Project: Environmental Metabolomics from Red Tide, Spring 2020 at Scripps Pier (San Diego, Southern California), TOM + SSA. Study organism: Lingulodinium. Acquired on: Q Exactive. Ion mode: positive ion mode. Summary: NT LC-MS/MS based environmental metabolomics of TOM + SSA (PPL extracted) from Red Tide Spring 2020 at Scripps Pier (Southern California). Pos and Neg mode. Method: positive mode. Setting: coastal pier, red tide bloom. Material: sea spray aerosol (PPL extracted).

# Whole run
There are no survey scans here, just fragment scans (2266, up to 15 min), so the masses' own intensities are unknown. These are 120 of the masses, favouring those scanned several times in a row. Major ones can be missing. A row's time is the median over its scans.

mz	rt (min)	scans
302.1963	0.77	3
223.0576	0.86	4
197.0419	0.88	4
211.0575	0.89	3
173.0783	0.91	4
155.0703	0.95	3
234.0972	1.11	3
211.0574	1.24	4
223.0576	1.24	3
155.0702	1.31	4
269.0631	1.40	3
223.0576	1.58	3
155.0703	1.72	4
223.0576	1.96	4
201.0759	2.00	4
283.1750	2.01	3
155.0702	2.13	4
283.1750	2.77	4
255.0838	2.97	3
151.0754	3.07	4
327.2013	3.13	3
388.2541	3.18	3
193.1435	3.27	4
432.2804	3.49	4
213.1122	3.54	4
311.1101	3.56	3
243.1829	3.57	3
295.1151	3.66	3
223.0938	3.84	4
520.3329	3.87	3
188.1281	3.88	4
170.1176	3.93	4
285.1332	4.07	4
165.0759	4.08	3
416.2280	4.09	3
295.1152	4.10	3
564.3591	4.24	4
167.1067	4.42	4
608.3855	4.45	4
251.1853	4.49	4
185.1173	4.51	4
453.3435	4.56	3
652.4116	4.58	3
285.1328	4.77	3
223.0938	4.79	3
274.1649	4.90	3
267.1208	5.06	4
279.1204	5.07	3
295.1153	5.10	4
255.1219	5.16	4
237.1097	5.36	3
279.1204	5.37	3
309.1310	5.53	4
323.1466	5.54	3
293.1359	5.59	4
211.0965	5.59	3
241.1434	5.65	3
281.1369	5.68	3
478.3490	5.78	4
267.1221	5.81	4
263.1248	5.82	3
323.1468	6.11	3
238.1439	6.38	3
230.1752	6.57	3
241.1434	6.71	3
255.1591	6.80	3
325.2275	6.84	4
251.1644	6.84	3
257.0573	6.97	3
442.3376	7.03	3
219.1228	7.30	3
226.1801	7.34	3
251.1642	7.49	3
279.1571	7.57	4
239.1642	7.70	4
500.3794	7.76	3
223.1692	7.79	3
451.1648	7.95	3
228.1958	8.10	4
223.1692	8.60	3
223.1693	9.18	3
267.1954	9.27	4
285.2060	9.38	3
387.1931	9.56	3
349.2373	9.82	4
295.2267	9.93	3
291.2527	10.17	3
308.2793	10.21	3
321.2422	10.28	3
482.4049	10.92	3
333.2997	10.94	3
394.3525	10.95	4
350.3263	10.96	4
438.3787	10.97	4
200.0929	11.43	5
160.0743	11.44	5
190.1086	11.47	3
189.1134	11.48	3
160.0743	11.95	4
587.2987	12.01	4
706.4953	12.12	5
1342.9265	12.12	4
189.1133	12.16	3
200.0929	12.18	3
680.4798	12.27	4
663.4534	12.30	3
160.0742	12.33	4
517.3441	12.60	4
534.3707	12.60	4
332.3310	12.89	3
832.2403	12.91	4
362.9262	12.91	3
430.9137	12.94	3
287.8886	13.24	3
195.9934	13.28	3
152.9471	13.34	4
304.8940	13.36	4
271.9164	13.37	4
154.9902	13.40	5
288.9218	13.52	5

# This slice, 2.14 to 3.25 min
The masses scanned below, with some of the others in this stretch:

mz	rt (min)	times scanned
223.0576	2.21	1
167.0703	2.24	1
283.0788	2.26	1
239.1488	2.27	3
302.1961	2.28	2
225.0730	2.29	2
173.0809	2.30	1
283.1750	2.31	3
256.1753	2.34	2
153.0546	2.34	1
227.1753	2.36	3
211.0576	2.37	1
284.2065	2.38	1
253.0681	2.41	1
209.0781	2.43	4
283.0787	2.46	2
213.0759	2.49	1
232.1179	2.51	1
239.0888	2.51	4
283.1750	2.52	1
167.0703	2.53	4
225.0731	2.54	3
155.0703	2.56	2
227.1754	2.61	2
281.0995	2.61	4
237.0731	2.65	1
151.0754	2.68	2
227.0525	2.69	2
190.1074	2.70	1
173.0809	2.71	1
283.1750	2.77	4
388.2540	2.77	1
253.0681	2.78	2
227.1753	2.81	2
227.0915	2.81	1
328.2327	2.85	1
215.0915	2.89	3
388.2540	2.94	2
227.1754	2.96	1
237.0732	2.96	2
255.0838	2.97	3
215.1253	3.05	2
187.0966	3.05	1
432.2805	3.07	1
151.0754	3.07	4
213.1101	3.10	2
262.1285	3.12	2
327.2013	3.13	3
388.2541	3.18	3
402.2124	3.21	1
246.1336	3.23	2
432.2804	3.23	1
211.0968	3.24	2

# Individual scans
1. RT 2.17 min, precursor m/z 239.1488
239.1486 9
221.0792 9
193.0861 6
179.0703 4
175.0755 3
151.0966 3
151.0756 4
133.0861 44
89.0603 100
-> Likely pentaethylene glycol, OCCOCCOCCOCCOCCO (C10H22O6, [M+H]+).
Chance of each structure for C10H22O6 [M+H]+: pentaethylene glycol, OCCOCCOCCOCCOCCO 0.86; something else 0.14
Peak assignments: 239.1486 precursor; 151.0756 C9H11O2+; 133.0861 C6H13O3+; 89.0603 C4H9O2+

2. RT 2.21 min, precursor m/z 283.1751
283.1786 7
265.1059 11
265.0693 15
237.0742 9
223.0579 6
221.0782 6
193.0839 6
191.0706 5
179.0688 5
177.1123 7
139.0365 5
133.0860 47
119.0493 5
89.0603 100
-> Tentatively Hexaethylene glycol, OCCOCCOCCOCCOCCOCCO (C12H26O7, [M+H]+). Class: Organooxygen compounds.
Chance of each structure for C12H26O7 [M+H]+: Hexaethylene glycol, OCCOCCOCCOCCOCCOCCO 0.61; something else 0.39
Peak assignments: 283.1786 precursor; 177.1123 C8H17O4+; 133.0860 C6H13O3+; 119.0493 C8H7O+; 89.0603 C4H9O2+

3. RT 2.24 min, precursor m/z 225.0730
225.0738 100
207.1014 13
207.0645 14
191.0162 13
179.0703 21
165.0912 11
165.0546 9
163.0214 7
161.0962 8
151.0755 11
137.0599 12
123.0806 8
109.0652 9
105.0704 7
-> C9H14NaO5+; most likely C9H14O5 as [M+Na]+. No structure assigned. A better scan would help confirm this.
Peak assignments: 225.0738 precursor; 165.0546 C9H9O3+; 151.0755 C9H11O2+; 137.0599 C8H9O2+; 109.0652 C7H9O+; 105.0704 C8H9+

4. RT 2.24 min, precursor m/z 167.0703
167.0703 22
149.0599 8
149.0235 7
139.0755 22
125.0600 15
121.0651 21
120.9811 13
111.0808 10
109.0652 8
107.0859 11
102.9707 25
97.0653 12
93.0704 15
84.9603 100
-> Ion formula C9H11O3+; adduct and structure open. Much of the strong signal is not assigned to this ion.

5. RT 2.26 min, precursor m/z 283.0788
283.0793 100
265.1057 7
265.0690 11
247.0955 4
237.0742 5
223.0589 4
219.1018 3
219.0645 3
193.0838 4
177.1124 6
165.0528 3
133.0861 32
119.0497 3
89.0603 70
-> C11H16NaO7+; most likely C11H16O7 as [M+Na]+. No structure assigned.
Peak assignments: 283.0793 precursor; 265.0690 C11H14NaO6+ loss of H2O; 237.0742 C10H14NaO5+ loss of CH2O2; 223.0589 C9H12NaO5+ loss of C2H4O2; 193.0838 C9H14NaO3+ loss of C2H2O4; 165.0528 C7H10NaO3+; 133.0861 C6H13O3+; 119.0497 C8H7O+; 89.0603 C4H9O2+

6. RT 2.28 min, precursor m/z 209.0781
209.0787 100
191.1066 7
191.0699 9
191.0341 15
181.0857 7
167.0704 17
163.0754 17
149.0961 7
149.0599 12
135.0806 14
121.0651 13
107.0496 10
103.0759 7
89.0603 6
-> C9H14NaO4+; most likely C9H14O4 as [M+Na]+. No structure assigned. A better scan would help confirm this.
Peak assignments: 209.0787 precursor; 167.0704 C9H11O3+; 149.0599 C9H9O2+; 135.0806 C9H11O+; 121.0651 C8H9O+; 107.0496 C7H7O+; 103.0759 C5H11O2+; 89.0603 C4H9O2+

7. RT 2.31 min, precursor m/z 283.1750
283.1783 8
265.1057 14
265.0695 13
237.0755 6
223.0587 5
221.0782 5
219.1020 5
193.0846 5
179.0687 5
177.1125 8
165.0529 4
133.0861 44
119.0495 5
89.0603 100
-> Tentatively Hexaethylene glycol, OCCOCCOCCOCCOCCOCCO (C12H26O7, [M+H]+).
Chance of each structure for C12H26O7 [M+H]+: Hexaethylene glycol, OCCOCCOCCOCCOCCOCCO 0.61; something else 0.39
Peak assignments: 283.1783 precursor; 177.1125 C8H17O4+; 133.0861 C6H13O3+; 119.0495 C8H7O+; 89.0603 C4H9O2+

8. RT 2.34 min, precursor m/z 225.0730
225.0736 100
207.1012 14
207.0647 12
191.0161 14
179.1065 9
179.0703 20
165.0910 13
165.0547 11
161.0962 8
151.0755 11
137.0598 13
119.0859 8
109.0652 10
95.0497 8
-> C9H14NaO5+; most likely C9H14O5 as [M+Na]+. No structure assigned.
Peak assignments: 225.0736 precursor; 165.0547 C9H9O3+; 151.0755 C9H11O2+; 137.0598 C8H9O2+; 109.0652 C7H9O+; 95.0497 C6H7O+

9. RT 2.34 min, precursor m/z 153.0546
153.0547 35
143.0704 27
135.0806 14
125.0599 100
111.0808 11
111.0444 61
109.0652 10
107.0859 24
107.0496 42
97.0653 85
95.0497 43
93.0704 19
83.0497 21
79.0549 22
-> Ion formula C8H9O3+; adduct and structure open.
Peak assignments: 153.0547 precursor; 125.0599 C7H9O2+ loss of CO; 111.0444 C6H7O2+ loss of C2H2O; 109.0652 C7H9O+ loss of CO2; 107.0496 C7H7O+ loss of CH2O2; 97.0653 C6H9O+ loss of C2O2; 95.0497 C6H7O+ loss of C2H2O2; 83.0497 C5H7O+ loss of C3H2O2; 79.0549 C6H7+ loss of C2H2O3

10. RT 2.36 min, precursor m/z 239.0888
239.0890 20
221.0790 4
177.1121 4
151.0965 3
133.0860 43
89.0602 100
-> C10H16NaO5+; most likely C10H16O5 as [M+Na]+. No structure assigned. A better scan would help confirm this.
Peak assignments: 239.0890 precursor; 221.0790 C10H14NaO4+ loss of H2O; 133.0860 C6H13O3+; 89.0602 C4H9O2+

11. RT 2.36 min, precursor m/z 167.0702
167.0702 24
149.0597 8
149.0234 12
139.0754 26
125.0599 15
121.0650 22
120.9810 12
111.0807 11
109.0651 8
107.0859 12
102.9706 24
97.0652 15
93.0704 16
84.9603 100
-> Ion formula C9H11O3+; adduct and structure open. Much of the strong signal is not assigned to this ion.

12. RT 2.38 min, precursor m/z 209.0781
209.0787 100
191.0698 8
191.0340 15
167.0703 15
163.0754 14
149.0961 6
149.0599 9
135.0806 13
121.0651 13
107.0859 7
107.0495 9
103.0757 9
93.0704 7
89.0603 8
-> C9H14NaO4+; most likely C9H14O4 as [M+Na]+. No structure assigned. A better scan would help confirm this.
Peak assignments: 209.0787 precursor; 167.0703 C9H11O3+; 149.0599 C9H9O2+; 135.0806 C9H11O+; 121.0651 C8H9O+; 107.0859 C8H11+; 107.0495 C7H7O+; 103.0757 C5H11O2+; 93.0704 C7H9+; 89.0603 C4H9O2+

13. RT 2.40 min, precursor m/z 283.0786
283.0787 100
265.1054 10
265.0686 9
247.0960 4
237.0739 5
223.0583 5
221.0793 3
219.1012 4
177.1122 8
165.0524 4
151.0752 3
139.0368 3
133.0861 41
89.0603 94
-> C11H16NaO7+; most likely C11H16O7 as [M+Na]+. No structure assigned.
Peak assignments: 283.0787 precursor; 265.0686 C11H14NaO6+ loss of H2O; 237.0739 C10H14NaO5+ loss of CH2O2; 223.0583 C9H12NaO5+ loss of C2H4O2; 165.0524 C7H10NaO3+; 133.0861 C6H13O3+; 89.0603 C4H9O2+

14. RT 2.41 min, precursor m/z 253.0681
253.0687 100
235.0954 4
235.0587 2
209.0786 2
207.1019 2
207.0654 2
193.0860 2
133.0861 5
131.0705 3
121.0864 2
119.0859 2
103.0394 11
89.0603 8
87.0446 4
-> C10H14NaO6+; most likely C10H14O6 as [M+Na]+. No structure assigned.
Peak assignments: 253.0687 precursor; 235.0587 C10H12NaO5+ loss of H2O; 209.0786 C9H14NaO4+ loss of CO2; 133.0861 C6H13O3+; 131.0705 C6H11O3+; 103.0394 C4H7O3+; 89.0603 C4H9O2+; 87.0446 C4H7O2+

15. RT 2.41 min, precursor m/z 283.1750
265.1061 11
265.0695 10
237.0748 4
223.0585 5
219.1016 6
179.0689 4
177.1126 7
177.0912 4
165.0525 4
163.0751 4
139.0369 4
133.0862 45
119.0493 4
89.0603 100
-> [M+H]+ of C12H26O7; probably Hexaethylene glycol, OCCOCCOCCOCCOCCOCCO or a near isomer.
Chance of each structure for C12H26O7 [M+H]+: Hexaethylene glycol, OCCOCCOCCOCCOCCOCCO 0.49; something else 0.51
Peak assignments: 177.1126 C8H17O4+; 133.0862 C6H13O3+; 119.0493 C8H7O+; 89.0603 C4H9O2+

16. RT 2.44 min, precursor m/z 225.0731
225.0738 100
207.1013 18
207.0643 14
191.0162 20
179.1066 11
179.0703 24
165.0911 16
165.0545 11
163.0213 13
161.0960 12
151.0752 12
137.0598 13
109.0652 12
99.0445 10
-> Ion formula probably C9H14NaO5+.
Peak assignments: 225.0738 precursor; 207.0643 C9H12NaO4+ loss of H2O; 165.0545 C9H9O3+; 151.0752 C9H11O2+; 137.0598 C8H9O2+; 109.0652 C7H9O+; 99.0445 C5H7O2+

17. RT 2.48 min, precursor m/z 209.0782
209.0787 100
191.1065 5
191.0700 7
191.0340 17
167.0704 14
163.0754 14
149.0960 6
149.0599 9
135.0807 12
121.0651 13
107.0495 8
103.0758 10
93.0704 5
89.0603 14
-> C9H14NaO4+; most likely C9H14O4 as [M+Na]+. No structure assigned. A better scan would help confirm this.
Peak assignments: 209.0787 precursor; 167.0704 C9H11O3+; 149.0599 C9H9O2+; 135.0807 C9H11O+; 121.0651 C8H9O+; 107.0495 C7H7O+; 103.0758 C5H11O2+; 93.0704 C7H9+; 89.0603 C4H9O2+

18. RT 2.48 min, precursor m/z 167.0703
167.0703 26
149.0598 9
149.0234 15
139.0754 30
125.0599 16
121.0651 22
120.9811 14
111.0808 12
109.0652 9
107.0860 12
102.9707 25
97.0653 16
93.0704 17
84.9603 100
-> Ion formula C9H11O3+; adduct and structure open. Much of the strong signal is not assigned to this ion.

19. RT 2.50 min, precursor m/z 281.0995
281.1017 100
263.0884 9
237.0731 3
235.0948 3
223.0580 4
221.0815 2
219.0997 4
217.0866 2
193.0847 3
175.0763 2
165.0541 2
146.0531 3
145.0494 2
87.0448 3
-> C12H18NaO6+; most likely C12H18O6 as [M+Na]+. No structure assigned.
Peak assignments: 281.1017 precursor; 237.0731 C10H14NaO5+ loss of C2H4O; 235.0948 C11H16NaO4+ loss of CH2O2; 223.0580 C9H12NaO5+ loss of C3H6O; 221.0815 C12H13O4+; 219.0997 C11H16NaO3+ loss of CH2O3; 193.0847 C9H14NaO3+ loss of C3H4O3; 175.0763 C11H11O2+; 145.0494 C6H9O4+; 87.0448 C4H7O2+

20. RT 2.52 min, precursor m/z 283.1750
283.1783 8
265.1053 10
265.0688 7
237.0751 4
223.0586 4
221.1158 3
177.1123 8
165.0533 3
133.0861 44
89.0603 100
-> Likely Hexaethylene glycol, OCCOCCOCCOCCOCCOCCO (C12H26O7, [M+H]+). Class: Organooxygen compounds.
Chance of each structure for C12H26O7 [M+H]+: Hexaethylene glycol, OCCOCCOCCOCCOCCOCCO 0.78; something else 0.22
Peak assignments: 283.1783 precursor; 177.1123 C8H17O4+; 133.0861 C6H13O3+; 89.0603 C4H9O2+

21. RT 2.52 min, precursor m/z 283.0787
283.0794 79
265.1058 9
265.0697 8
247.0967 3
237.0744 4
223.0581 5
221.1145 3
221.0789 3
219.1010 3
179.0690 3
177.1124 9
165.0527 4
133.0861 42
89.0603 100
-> C11H16NaO7+; most likely C11H16O7 as [M+Na]+. No structure assigned.
Peak assignments: 283.0794 precursor; 265.0697 C11H14NaO6+ loss of H2O; 237.0744 C10H14NaO5+ loss of CH2O2; 223.0581 C9H12NaO5+ loss of C2H4O2; 133.0861 C6H13O3+; 89.0603 C4H9O2+

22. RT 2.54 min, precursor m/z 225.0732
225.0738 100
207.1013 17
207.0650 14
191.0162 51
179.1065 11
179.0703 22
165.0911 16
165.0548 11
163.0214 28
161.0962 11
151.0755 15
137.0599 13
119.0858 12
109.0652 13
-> C9H14NaO5+; most likely C9H14O5 as [M+Na]+. No structure assigned.

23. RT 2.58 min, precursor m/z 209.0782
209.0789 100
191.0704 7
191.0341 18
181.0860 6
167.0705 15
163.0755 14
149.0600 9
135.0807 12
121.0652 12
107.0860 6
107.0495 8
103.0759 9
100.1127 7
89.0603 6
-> C9H14NaO4+; most likely C9H14O4 as [M+Na]+. No structure assigned. A better scan would help confirm this.
Peak assignments: 209.0789 precursor; 167.0705 C9H11O3+; 149.0600 C9H9O2+; 135.0807 C9H11O+; 121.0652 C8H9O+; 107.0860 C8H11+; 107.0495 C7H7O+; 103.0759 C5H11O2+; 89.0603 C4H9O2+

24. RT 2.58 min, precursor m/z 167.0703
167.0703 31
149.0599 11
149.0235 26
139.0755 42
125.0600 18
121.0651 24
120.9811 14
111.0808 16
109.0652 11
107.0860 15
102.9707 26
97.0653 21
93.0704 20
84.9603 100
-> Ion formula C9H11O3+; adduct and structure open.
Peak assignments: 167.0703 precursor; 149.0599 C9H9O2+ loss of H2O; 139.0755 C8H11O2+ loss of CO; 125.0600 C7H9O2+ loss of C2H2O; 121.0651 C8H9O+ loss of CH2O2; 111.0808 C7H11O+ loss of C2O2; 109.0652 C7H9O+ loss of C2H2O2; 97.0653 C6H9O+ loss of C3H2O2; 93.0704 C7H9+ loss of C2H2O3

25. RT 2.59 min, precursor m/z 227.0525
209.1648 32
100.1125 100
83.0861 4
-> Ion formula C8H12NaO6+; adduct and structure open. A better scan would help confirm this. Much of the strong signal is not assigned to this ion.

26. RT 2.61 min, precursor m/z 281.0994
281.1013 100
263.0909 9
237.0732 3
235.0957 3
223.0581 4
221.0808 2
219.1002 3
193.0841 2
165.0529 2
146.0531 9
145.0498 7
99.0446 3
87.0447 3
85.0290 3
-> C12H18NaO6+; most likely C12H18O6 as [M+Na]+. No structure assigned.
Peak assignments: 281.1013 precursor; 237.0732 C10H14NaO5+ loss of C2H4O; 235.0957 C11H16NaO4+ loss of CH2O2; 223.0581 C9H12NaO5+ loss of C3H6O; 221.0808 C12H13O4+; 219.1002 C11H16NaO3+ loss of CH2O3; 193.0841 C9H14NaO3+ loss of C3H4O3; 165.0529 C7H10NaO3+; 145.0498 C6H9O4+; 99.0446 C5H7O2+; 87.0447 C4H7O2+; 85.0290 C4H5O2+

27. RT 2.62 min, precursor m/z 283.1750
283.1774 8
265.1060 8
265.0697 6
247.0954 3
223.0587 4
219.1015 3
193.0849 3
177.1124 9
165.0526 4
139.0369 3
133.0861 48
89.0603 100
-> Likely Hexaethylene glycol, OCCOCCOCCOCCOCCOCCO (C12H26O7, [M+H]+).
Chance of each structure for C12H26O7 [M+H]+: Hexaethylene glycol, OCCOCCOCCOCCOCCOCCO 0.79; something else 0.21
Peak assignments: 283.1774 precursor; 177.1124 C8H17O4+; 133.0861 C6H13O3+; 89.0603 C4H9O2+

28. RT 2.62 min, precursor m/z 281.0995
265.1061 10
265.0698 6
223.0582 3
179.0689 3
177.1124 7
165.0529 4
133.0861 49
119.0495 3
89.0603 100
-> C12H18NaO6+; most likely C12H18O6 as [M+Na]+. No structure assigned. A better scan would help confirm this.
Peak assignments: 265.0698 C11H14NaO6+ loss of CH4; 177.1124 C8H17O4+; 133.0861 C6H13O3+; 89.0603 C4H9O2+

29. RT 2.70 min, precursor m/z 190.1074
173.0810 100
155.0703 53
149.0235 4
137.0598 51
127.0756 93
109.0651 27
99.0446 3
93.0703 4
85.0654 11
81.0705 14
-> Ion formula C8H16NO4+; adduct and structure open.
Peak assignments: 173.0810 C8H13O4+ loss of NH3; 155.0703 C8H11O3+ loss of H2O + NH3; 137.0598 C8H9O2+ loss of 2 H2O + NH3; 127.0756 C7H11O2+ loss of CH5NO2; 109.0651 C7H9O+; 85.0654 C5H9O+; 81.0705 C6H9+

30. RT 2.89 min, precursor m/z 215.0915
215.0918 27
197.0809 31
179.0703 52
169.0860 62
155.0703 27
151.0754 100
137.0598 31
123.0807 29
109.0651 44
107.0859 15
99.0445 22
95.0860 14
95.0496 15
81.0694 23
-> C10H15O5+; most likely C10H14O5 as [M+H]+. No structure assigned.
Peak assignments: 215.0918 precursor; 197.0809 C10H13O4+ loss of H2O; 179.0703 C10H11O3+ loss of 2 H2O; 169.0860 C9H13O3+ loss of CH2O2; 155.0703 C8H11O3+ loss of C2H4O2; 151.0754 C9H11O2+ loss of CH2O2 + H2O; 137.0598 C8H9O2+ loss of C2H6O3; 109.0651 C7H9O+; 107.0859 C8H11+; 99.0445 C5H7O2+; 95.0860 C7H11+; 95.0496 C6H7O+; 81.0694 C6H9+

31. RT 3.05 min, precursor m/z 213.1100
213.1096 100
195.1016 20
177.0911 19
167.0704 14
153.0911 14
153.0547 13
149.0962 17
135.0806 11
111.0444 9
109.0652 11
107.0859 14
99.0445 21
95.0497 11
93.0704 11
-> Ion formula C9H18NaO4+; adduct and structure open. Another ion of the same compound would help confirm this.
Peak assignments: 213.1096 precursor; 153.0911 C9H13O2+; 135.0806 C9H11O+; 111.0444 C6H7O2+; 109.0652 C7H9O+; 107.0859 C8H11+; 99.0445 C5H7O2+; 95.0497 C6H7O+; 93.0704 C7H9+

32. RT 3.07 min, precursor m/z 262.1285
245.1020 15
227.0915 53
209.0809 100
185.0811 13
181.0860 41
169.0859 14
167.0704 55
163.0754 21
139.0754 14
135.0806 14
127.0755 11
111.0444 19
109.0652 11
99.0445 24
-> C11H20NO6+; most likely C11H16O6 as [M+NH4]+. No structure assigned.
Peak assignments: 245.1020 C11H17O6+ loss of NH3; 227.0915 C11H15O5+ loss of H2O + NH3; 209.0809 C11H13O4+ loss of 2 H2O + NH3; 185.0811 C9H13O4+ loss of C2H7NO2; 181.0860 C10H13O3+; 169.0859 C9H13O3+ loss of C2H7NO3; 167.0704 C9H11O3+; 163.0754 C10H11O2+; 139.0754 C8H11O2+; 135.0806 C9H11O+; 127.0755 C7H11O2+; 111.0444 C6H7O2+; 109.0652 C7H9O+; 99.0445 C5H7O2+

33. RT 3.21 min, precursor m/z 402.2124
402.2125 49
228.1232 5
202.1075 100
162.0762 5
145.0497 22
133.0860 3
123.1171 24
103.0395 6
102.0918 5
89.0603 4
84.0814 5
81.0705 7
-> Ion formula C19H32NO8+; adduct and structure open.
Peak assignments: 402.2125 precursor; 228.1232 C11H18NO4+; 202.1075 C9H16NO4+; 162.0762 C6H12NO4+; 145.0497 C6H9O4+; 123.1171 C9H15+; 103.0395 C4H7O3+; 102.0918 C5H12NO+; 89.0603 C4H9O2+; 84.0814 C5H10N+; 81.0705 C6H9+

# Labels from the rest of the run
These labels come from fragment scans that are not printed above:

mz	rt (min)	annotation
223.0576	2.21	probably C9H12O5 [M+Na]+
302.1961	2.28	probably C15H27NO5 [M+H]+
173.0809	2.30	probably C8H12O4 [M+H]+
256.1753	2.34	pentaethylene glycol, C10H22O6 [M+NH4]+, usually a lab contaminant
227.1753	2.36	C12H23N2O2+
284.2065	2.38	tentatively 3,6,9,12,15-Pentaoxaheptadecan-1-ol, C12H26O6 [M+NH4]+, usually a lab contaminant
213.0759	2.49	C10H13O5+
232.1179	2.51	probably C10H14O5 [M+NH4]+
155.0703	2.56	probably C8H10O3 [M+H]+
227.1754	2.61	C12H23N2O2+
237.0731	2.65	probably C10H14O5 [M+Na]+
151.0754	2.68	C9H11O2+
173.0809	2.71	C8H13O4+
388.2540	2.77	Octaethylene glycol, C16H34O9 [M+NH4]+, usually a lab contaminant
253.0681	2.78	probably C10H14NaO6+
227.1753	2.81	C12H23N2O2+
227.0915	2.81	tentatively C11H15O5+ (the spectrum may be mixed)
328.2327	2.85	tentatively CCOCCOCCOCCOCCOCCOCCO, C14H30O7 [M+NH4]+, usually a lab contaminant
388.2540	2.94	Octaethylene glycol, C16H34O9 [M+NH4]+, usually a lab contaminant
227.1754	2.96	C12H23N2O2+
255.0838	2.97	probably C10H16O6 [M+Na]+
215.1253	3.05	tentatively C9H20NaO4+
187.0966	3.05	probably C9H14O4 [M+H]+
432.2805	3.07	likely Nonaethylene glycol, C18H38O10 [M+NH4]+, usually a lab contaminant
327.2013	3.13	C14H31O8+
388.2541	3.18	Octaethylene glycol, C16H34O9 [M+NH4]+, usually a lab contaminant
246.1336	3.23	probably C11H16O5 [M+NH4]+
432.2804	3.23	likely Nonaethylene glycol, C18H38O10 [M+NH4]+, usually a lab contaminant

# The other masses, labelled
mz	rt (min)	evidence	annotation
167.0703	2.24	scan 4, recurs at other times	probably C9H11O3+ (the spectrum may be mixed) (perhaps background, or a peak's tail)
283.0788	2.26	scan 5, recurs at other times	probably C11H16O7 [M+Na]+ (perhaps background, or a peak's tail)
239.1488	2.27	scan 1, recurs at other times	likely pentaethylene glycol, C10H22O6 [M+H]+, usually a lab contaminant (perhaps background, or a peak's tail)
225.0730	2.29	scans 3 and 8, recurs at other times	probably C9H14O5 [M+Na]+ (perhaps background, or a peak's tail)
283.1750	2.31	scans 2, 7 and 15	likely Hexaethylene glycol or an isomer, C12H26O7 [M+H]+, usually a lab contaminant
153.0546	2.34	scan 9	C8H9O3+
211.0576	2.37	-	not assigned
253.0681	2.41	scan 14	probably C10H14O6 [M+Na]+
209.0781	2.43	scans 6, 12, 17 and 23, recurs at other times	probably C9H14O4 [M+Na]+ (perhaps background, or a peak's tail)
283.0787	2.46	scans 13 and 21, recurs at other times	probably C11H16O7 [M+Na]+ (perhaps background, or a peak's tail)
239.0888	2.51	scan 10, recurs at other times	probably C10H16O5 [M+Na]+ (perhaps background, or a peak's tail)
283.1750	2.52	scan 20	likely Hexaethylene glycol, C12H26O7 [M+H]+, usually a lab contaminant
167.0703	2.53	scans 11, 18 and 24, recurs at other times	probably C9H11O3+ (the spectrum may be mixed) (perhaps background, or a peak's tail)
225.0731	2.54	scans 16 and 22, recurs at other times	probably C9H14O5 [M+Na]+ (perhaps background, or a peak's tail)
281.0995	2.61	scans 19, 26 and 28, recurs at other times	probably C12H18O6 [M+Na]+ (perhaps background, or a peak's tail)
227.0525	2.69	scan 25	probably C8H12NaO6+ (the spectrum may be mixed)
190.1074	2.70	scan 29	C8H16NO4+
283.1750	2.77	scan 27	likely Hexaethylene glycol, C12H26O7 [M+H]+, usually a lab contaminant
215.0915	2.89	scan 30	probably C10H14O5 [M+H]+
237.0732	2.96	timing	probably [M+Na]+ of the molecule that gives 215.0915 (C10H14O5)
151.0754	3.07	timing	probably [M+H-2H2O]+ of the molecule that gives 187.0966 (C9H14O4)
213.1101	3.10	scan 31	probably C9H18NaO4+
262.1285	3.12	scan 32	probably C11H16O6 [M+NH4]+
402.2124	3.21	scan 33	C19H32NO8+
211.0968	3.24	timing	probably [M+H-H2O]+ of the molecule that gives 246.1336 (C11H16O5)

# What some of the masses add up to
- At 2.89 min, 2 masses probably come from one molecule, C10H14O5: 215.0915 [M+H]+ and 237.0732 [M+Na]+.
- At 3.05 min, 2 masses probably come from one molecule, C9H14O4: 187.0966 [M+H]+ and 151.0754 [M+H-2H2O]+.
- At 3.23 min, 2 masses probably come from one molecule, C11H16O5: 246.1336 [M+NH4]+ and 211.0968 [M+H-H2O]+.